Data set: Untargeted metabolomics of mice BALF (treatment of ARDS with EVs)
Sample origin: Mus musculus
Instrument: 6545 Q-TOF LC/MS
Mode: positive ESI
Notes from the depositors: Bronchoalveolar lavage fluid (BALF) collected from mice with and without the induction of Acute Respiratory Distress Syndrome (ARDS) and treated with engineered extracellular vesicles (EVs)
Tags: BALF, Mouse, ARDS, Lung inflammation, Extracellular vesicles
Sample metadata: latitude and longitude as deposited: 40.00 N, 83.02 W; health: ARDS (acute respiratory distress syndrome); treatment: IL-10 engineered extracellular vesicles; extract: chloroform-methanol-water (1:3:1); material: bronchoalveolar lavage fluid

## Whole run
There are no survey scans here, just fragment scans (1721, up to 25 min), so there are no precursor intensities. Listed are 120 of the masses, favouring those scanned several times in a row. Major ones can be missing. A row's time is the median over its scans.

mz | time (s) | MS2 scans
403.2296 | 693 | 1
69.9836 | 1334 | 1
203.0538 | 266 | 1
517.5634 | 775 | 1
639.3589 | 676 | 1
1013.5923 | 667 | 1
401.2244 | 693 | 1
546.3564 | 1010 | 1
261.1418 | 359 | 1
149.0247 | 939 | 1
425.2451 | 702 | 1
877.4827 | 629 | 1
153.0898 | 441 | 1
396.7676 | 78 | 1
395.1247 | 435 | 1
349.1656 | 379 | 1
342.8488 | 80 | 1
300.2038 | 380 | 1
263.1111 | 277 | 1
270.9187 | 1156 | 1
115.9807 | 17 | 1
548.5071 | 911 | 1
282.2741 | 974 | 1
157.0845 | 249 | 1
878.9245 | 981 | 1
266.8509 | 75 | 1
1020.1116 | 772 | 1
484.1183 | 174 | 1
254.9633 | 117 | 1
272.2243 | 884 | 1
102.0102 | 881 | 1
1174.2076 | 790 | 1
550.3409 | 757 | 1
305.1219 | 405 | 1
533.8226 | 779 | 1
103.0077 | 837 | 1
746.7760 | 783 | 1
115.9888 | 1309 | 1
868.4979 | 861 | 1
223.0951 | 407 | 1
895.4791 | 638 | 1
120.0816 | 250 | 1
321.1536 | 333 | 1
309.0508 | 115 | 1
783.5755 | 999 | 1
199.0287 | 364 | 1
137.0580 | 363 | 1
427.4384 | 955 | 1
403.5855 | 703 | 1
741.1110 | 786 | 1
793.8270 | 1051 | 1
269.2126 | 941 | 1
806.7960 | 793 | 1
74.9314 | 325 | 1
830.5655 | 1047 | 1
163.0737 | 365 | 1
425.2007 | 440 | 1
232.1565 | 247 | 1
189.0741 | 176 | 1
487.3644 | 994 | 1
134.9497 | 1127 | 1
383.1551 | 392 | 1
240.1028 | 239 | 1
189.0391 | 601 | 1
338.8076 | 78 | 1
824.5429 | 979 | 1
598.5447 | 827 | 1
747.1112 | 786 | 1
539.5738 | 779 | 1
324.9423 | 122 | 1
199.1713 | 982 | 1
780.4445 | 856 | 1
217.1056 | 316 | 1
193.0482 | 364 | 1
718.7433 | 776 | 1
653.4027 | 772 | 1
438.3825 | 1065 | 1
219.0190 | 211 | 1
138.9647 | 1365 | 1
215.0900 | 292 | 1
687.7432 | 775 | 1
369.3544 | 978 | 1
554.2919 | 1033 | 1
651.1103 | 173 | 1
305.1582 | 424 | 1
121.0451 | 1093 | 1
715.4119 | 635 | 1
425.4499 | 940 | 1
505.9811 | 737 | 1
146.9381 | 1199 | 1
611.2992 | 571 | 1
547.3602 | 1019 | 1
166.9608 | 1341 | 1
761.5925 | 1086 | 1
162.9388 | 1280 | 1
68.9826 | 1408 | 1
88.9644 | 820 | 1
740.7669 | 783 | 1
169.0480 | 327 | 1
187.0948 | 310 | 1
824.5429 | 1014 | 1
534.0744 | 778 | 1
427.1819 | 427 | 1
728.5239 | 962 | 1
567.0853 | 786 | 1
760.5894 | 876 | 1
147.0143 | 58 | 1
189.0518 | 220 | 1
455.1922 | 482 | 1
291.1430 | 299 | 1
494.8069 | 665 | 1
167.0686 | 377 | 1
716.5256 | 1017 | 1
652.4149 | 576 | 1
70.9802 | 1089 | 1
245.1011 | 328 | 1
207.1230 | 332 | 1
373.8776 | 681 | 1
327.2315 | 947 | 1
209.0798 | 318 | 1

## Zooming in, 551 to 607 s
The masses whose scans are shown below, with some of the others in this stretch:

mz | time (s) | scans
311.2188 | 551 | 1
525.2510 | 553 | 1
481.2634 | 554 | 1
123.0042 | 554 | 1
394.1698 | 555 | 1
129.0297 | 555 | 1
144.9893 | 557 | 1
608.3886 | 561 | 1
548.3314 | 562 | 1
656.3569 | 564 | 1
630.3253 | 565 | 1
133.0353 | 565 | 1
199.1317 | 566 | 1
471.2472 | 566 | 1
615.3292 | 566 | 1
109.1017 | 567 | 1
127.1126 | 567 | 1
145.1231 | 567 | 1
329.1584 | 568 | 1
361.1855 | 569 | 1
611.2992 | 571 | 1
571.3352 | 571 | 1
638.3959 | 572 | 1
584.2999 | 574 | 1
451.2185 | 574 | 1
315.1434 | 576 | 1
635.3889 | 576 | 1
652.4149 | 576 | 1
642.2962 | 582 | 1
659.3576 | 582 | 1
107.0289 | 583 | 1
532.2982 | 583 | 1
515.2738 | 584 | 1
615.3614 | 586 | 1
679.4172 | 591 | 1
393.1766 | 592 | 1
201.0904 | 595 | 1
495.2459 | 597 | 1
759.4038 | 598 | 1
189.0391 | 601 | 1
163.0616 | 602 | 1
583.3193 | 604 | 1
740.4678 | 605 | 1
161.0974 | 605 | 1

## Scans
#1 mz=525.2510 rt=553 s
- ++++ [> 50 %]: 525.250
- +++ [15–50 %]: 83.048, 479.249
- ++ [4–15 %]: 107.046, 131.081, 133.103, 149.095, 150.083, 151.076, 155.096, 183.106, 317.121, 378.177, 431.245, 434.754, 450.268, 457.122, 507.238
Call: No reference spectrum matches. No confident formula. Neutral losses: H2O to 507.238.

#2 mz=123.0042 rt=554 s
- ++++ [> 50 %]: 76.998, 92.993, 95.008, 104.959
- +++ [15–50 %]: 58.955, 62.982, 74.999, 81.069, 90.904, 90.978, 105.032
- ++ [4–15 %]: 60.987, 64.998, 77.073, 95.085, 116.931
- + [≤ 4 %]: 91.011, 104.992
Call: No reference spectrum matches. No confident formula. Neutral losses: CO to 95.008, CH2O to 92.993, CH4O to 90.978, CH2O2 to 76.998.

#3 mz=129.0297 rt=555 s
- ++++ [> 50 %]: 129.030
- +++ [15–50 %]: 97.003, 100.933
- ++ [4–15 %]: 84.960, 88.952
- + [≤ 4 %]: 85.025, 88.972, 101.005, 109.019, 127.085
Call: Reads as inorganic or metal-containing ion.

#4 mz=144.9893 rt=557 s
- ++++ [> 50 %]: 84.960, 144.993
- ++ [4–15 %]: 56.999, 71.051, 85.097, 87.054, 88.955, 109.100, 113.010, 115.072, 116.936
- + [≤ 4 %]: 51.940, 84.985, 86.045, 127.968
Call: Reads as inorganic or metal-containing ion. A better scan would help confirm this.

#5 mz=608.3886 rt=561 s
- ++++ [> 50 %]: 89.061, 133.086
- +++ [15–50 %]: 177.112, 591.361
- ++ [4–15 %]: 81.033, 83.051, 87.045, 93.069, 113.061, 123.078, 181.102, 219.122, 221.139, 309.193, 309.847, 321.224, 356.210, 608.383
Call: Likely HO-PEG13-OH, OCCOCCOCCOCCOCCOCCOCCOCCOCCOCCOCCOCCOCCO (C26H54O14, [M+NH4]+).
Ranked candidates for C26H54O14 [M+NH4]+: HO-PEG13-OH, OCCOCCOCCOCCOCCOCCOCCOCCOCCOCCOCCOCCOCCO: 0.74; something else: 0.26
Assigned peaks: 81.033 C5H5O+; 87.045 C4H7O2+; 89.061 C4H9O2+ (*CCOCCO); 113.061 C6H9O2+; 133.086 C6H13O3+ (*CCOCCOCCO); 177.112 C8H17O4+ (*CCOCCOCCOCCO); 181.102 C14H13+; 221.139 C10H21O5+ (*CCOCCOCCOCCOCCO); 309.193 C14H29O7+ (*CCOCCOCCOCCOCCOCCOCCO); 321.224 C23H29O+; 591.361 C26H55O14+ (loss of NH3); 608.383 precursor

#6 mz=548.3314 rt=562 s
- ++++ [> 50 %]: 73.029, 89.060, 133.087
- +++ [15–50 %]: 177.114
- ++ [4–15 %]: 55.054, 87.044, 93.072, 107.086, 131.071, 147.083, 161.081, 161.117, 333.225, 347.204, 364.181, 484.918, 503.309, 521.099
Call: Ion C23H50NO13+, likely [M+NH4]+ of C23H46O13; structure open.
Ranked candidates for C23H46O13 [M+NH4]+: O=COCCOCCOCCOCCOCCOCCOCCOCCOCCOCCOCCO (in silico): 0.20; something else: 0.80
Assigned peaks: 55.054 C4H7+; 73.029 C3H5O2+; 87.044 C4H7O2+; 89.060 C4H9O2+; 107.086 C8H11+; 131.071 C6H11O3+; 133.087 C6H13O3+; 161.081 C7H13O4+; 503.309 C22H47O12+ (loss of CH3NO)

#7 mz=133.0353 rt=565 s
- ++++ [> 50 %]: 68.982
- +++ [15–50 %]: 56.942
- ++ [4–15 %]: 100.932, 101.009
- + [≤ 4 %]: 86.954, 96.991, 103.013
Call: Reads as magnesium adduct ion (MgC3H9O4+).

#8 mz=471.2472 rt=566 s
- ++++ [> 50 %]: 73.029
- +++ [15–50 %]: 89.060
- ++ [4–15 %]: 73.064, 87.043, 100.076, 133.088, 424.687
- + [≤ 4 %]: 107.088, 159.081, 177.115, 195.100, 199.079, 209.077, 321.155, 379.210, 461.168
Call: Ion C20H39O12+, likely [M+H]+ of C20H38O12; structure open.
Ranked candidates for C20H38O12 [M+H]+: O=C(O)CCOCCOCCOCCOCCOCCOCCOCCOCCC(=O)O: 0.44; something else: 0.56
Assigned peaks: 73.029 C3H5O2+; 89.060 C4H9O2+

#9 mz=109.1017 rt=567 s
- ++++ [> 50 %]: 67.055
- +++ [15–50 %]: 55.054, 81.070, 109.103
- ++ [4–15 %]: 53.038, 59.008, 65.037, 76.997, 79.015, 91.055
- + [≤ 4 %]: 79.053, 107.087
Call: Ion formula C8H13+; adduct and structure open.
Assigned peaks: 53.038 C4H5+ (loss of C4H8); 55.054 C4H7+ (loss of C4H6); 67.055 C5H7+ (loss of C3H6); 81.070 C6H9+ (loss of C2H4)

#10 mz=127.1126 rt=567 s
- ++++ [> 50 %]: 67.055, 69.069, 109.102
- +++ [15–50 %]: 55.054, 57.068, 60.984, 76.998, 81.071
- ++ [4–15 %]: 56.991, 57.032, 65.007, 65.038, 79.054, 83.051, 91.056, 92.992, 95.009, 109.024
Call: Ion formula C8H15O+; adduct and structure open. This ion alone may not settle the call.
Assigned peaks: 55.054 C4H7+ (loss of C4H8O); 65.038 C5H5+; 67.055 C5H7+ (loss of C3H8O); 79.054 C6H7+; 81.071 C6H9+ (loss of C2H6O); 109.102 C8H13+ (loss of H2O)

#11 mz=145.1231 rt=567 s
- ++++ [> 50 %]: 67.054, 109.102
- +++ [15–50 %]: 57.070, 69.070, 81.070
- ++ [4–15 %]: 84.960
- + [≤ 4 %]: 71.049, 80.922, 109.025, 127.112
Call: Ion C8H17O2+, likely [M+H]+ of C8H16O2; structure open.
Assigned peaks: 57.070 C4H9+ (loss of C4H8O2); 67.054 C5H7+; 69.070 C5H9+ (loss of C3H8O2); 81.070 C6H9+; 109.102 C8H13+ (loss of 2 H2O)

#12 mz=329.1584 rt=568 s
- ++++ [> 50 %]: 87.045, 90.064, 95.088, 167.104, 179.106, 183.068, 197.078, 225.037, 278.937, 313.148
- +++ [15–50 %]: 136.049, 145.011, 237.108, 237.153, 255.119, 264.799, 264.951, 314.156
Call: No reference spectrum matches. No confident formula. Neutral losses: C6H10O5 to 167.104.

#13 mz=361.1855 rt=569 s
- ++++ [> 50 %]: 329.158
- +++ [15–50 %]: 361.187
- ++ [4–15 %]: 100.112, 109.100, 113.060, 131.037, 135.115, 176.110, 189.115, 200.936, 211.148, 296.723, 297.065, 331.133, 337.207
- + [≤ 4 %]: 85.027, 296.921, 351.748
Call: Ion formula probably C15H30NaO8+.
Assigned peaks: 113.060 C6H9O2+; 329.158 C14H26NaO7+ (loss of CH4O); 361.187 precursor

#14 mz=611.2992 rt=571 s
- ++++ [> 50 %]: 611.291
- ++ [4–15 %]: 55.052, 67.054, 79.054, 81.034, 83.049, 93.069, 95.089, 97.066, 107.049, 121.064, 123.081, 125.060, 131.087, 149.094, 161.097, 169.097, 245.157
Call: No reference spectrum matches. No confident formula.

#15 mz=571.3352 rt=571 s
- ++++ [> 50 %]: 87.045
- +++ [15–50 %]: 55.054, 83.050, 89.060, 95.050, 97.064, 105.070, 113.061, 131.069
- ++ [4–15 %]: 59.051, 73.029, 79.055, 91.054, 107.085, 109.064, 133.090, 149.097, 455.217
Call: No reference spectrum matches. No confident formula.

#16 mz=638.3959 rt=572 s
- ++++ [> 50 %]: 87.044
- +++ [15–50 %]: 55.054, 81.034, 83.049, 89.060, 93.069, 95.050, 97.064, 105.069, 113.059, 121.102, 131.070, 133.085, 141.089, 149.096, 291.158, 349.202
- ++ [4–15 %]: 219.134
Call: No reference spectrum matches. No confident formula.

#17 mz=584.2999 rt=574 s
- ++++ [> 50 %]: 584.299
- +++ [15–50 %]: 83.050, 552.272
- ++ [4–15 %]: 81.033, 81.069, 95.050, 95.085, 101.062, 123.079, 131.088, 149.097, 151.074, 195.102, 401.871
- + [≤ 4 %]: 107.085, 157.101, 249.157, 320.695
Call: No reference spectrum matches. No confident formula. Neutral losses: CH4O to 552.272.

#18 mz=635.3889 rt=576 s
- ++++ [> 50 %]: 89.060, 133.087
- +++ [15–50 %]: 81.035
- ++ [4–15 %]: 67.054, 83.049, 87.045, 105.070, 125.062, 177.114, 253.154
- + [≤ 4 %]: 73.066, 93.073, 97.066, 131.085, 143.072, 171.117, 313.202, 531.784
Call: Likely HO-PEG14-OH, OCCOCCOCCOCCOCCOCCOCCOCCOCCOCCOCCOCCOCCOCCO (C28H58O15, [M+H]+). A better scan would help confirm this.
Ranked candidates for C28H58O15 [M+H]+: HO-PEG14-OH, OCCOCCOCCOCCOCCOCCOCCOCCOCCOCCOCCOCCOCCOCCO: 0.77; something else: 0.23
Assigned peaks: 67.054 C5H7+; 81.035 C5H5O+; 83.049 C5H7O+; 87.045 C4H7O2+; 89.060 C4H9O2+ (*CCOCCO); 105.070 C8H9+; 133.087 C6H13O3+ (*CCOCCOCCO); 177.114 C8H17O4+ (*CCOCCOCCOCCO)

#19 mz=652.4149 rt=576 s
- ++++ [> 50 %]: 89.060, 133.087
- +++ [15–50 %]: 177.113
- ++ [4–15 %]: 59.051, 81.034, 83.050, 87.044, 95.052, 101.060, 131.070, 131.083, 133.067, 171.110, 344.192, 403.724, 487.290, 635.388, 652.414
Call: Appears at about the same time as scan 18, and together they fit one molecule, C28H58O15, as [M+H]+ there and [M+NH4]+ here. [M+NH4]+ of C28H58O15; probably HO-PEG14-OH, OCCOCCOCCOCCOCCOCCOCCOCCOCCOCCOCCOCCOCCOCCO or a near isomer.
Ranked candidates for C28H58O15 [M+NH4]+: HO-PEG14-OH, OCCOCCOCCOCCOCCOCCOCCOCCOCCOCCOCCOCCOCCOCCO: 0.41; something else: 0.59
Assigned peaks: 81.034 C5H5O+; 83.050 C5H7O+; 87.044 C4H7O2+; 89.060 C4H9O2+; 101.060 C5H9O2+; 133.087 C6H13O3+; 177.113 C8H17O4+; 344.192 C13H30NO9+; 635.388 C28H59O15+ (loss of NH3); 652.414 precursor

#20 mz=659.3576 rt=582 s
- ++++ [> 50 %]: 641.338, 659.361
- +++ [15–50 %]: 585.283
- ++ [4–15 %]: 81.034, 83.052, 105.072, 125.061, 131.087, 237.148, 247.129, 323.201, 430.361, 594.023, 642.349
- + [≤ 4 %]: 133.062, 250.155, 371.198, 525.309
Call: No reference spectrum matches. No confident formula.

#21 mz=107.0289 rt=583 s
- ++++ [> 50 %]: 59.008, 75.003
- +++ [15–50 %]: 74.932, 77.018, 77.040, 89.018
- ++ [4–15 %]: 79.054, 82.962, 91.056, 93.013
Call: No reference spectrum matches. No confident formula. Neutral losses: H2O to 89.018, CH2O to 77.018, CH4O to 75.003.

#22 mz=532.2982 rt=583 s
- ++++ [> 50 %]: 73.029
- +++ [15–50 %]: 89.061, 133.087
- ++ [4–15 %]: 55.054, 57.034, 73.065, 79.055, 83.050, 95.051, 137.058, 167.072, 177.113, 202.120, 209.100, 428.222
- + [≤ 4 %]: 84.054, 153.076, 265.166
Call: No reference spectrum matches. No confident formula.

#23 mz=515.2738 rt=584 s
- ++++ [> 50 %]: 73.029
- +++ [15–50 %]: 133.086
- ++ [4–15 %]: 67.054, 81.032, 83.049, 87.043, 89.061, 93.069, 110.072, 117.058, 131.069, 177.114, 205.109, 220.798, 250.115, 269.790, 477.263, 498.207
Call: Ion C22H43O13+, likely [M+H]+ of C22H42O13; structure open.
Ranked candidates for C22H42O13 [M+H]+: O=C(O)CCOCCOCCOCCOCCOCCOCCOCCOCCOCCC(=O)O: 0.38; COC(=O)COCCOCCOCCOCCOCCOCCOCCOCCOCC(=O)OC: 0.09; COC(=O)COCCOCCOCCOCCOCCOCCOCCOCCOCCC(=O)O: 0.05; something else: 0.48
Assigned peaks: 67.054 C5H7+; 73.029 C3H5O2+; 83.049 C5H7O+; 133.086 C6H13O3+; 177.114 C8H17O4+

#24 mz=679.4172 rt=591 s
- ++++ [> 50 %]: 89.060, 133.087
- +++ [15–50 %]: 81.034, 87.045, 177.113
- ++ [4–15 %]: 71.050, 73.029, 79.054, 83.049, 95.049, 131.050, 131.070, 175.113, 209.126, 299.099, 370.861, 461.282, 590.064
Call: Likely HO-PEG15-OH, OCCOCCOCCOCCOCCOCCOCCOCCOCCOCCOCCOCCOCCOCCOCCO (C30H62O16, [M+H]+).
Ranked candidates for C30H62O16 [M+H]+: HO-PEG15-OH, OCCOCCOCCOCCOCCOCCOCCOCCOCCOCCOCCOCCOCCOCCOCCO: 0.83; something else: 0.17
Assigned peaks: 71.050 C4H7O+; 73.029 C3H5O2+; 81.034 C5H5O+; 83.049 C5H7O+; 87.045 C4H7O2+; 89.060 C4H9O2+ (*CCOCCO); 95.049 C6H7O+; 131.050 C9H7O+; 131.070 C6H11O3+; 133.087 C6H13O3+ (*CCOCCOCCO); 175.113 C12H15O+; 177.113 C8H17O4+ (*CCOCCOCCOCCO); 299.099 C10H19O10+

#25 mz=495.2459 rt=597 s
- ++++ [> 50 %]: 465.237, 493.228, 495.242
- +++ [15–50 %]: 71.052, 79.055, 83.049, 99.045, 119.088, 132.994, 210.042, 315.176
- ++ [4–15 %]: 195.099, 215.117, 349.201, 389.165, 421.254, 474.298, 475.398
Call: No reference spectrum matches. No confident formula.

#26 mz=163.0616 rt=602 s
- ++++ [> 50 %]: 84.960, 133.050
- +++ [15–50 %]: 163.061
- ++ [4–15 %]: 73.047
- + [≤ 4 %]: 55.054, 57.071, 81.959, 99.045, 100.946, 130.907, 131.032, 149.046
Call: Ion formula probably C6H11O5+.
Assigned peaks: 133.050 C5H9O4+ (loss of CH2O); 163.061 precursor

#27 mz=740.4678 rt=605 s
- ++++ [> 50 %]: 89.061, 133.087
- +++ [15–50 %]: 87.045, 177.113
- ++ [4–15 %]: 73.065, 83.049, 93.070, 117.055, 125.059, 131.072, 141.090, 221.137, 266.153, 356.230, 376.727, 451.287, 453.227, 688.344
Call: [M+NH4]+ of C32H66O17; best candidate, uncertain: HO-PEG16-OH, OCCOCCOCCOCCOCCOCCOCCOCCOCCOCCOCCOCCOCCOCCOCCOCCO.
Ranked candidates for C32H66O17 [M+NH4]+: HO-PEG16-OH, OCCOCCOCCOCCOCCOCCOCCOCCOCCOCCOCCOCCOCCOCCOCCOCCO: 0.52; something else: 0.48
Assigned peaks: 73.065 C4H9O+; 83.049 C5H7O+; 87.045 C4H7O2+; 89.061 C4H9O2+; 93.070 C7H9+; 117.055 C5H9O3+; 131.072 C6H11O3+; 133.087 C6H13O3+; 177.113 C8H17O4+; 356.230 C15H34NO8+

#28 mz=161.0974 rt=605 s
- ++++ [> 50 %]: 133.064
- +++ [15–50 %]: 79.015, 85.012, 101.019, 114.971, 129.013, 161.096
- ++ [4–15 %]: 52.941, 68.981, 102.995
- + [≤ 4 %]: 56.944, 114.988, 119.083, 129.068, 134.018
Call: Ion formula probably C11H13O+. A better scan would help confirm this. Much of the strong signal is not assigned to this ion.

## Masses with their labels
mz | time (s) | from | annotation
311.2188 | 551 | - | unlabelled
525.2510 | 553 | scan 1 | unlabelled
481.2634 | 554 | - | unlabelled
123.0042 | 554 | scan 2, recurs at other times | unlabelled (perhaps background, or a peak's tail)
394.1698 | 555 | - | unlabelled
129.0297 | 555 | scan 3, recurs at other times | probably an inorganic or metal-containing ion (perhaps background, or a peak's tail)
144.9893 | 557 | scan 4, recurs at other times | probably an inorganic or metal-containing ion (perhaps background, or a peak's tail)
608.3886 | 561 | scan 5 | likely HO-PEG13-OH, C26H54O14 [M+NH4]+, usually a lab contaminant
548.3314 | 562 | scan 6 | probably C23H46O13 [M+NH4]+
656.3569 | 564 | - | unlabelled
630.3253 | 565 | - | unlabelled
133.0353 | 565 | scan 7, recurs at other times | probably a magnesium adduct ion (perhaps background, or a peak's tail)
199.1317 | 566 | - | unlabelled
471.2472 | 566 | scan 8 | probably C20H38O12 [M+H]+
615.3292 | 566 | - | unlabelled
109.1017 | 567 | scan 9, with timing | probably [M+H-2H2O]+ of the molecule that gives 145.1231 (C8H16O2)
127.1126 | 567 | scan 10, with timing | probably [M+H-H2O]+ of the molecule that gives 145.1231 (C8H16O2)
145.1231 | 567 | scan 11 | probably C8H16O2 [M+H]+
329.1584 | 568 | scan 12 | unlabelled
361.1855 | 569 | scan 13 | tentatively C15H30NaO8+
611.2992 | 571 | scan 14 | unlabelled
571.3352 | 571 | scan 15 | unlabelled
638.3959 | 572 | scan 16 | unlabelled
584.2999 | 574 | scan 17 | unlabelled
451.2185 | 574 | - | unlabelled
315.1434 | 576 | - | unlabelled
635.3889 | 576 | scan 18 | likely HO-PEG14-OH, C28H58O15 [M+H]+, usually a lab contaminant
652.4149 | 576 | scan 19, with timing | probably [M+NH4]+ of the molecule that gives 635.3889 (likely HO-PEG14-OH), usually a lab contaminant
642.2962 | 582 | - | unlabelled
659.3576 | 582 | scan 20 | unlabelled
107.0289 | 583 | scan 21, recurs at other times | unlabelled (perhaps background, or a peak's tail)
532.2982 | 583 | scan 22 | unlabelled
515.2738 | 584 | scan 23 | probably C22H42O13 [M+H]+
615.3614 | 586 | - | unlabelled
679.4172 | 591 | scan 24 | likely HO-PEG15-OH, C30H62O16 [M+H]+, usually a lab contaminant
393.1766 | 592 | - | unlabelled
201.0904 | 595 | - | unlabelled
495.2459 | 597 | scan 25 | unlabelled
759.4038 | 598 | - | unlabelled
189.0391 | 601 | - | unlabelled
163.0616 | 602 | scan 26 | tentatively C6H11O5+
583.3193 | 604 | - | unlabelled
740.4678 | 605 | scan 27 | tentatively HO-PEG16-OH, C32H66O17 [M+NH4]+, usually a lab contaminant
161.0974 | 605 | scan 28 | tentatively C11H13O+ (the spectrum may be mixed)

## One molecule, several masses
- At 567 s, 3 masses probably come from one molecule, C8H16O2: 145.1231 [M+H]+, 127.1126 [M+H-H2O]+ and 109.1017 [M+H-2H2O]+.
- At 576 s, 2 masses probably come from one molecule, likely HO-PEG14-OH (C28H58O15), usually a lab contaminant: 635.3889 [M+H]+ and 652.4149 [M+NH4]+.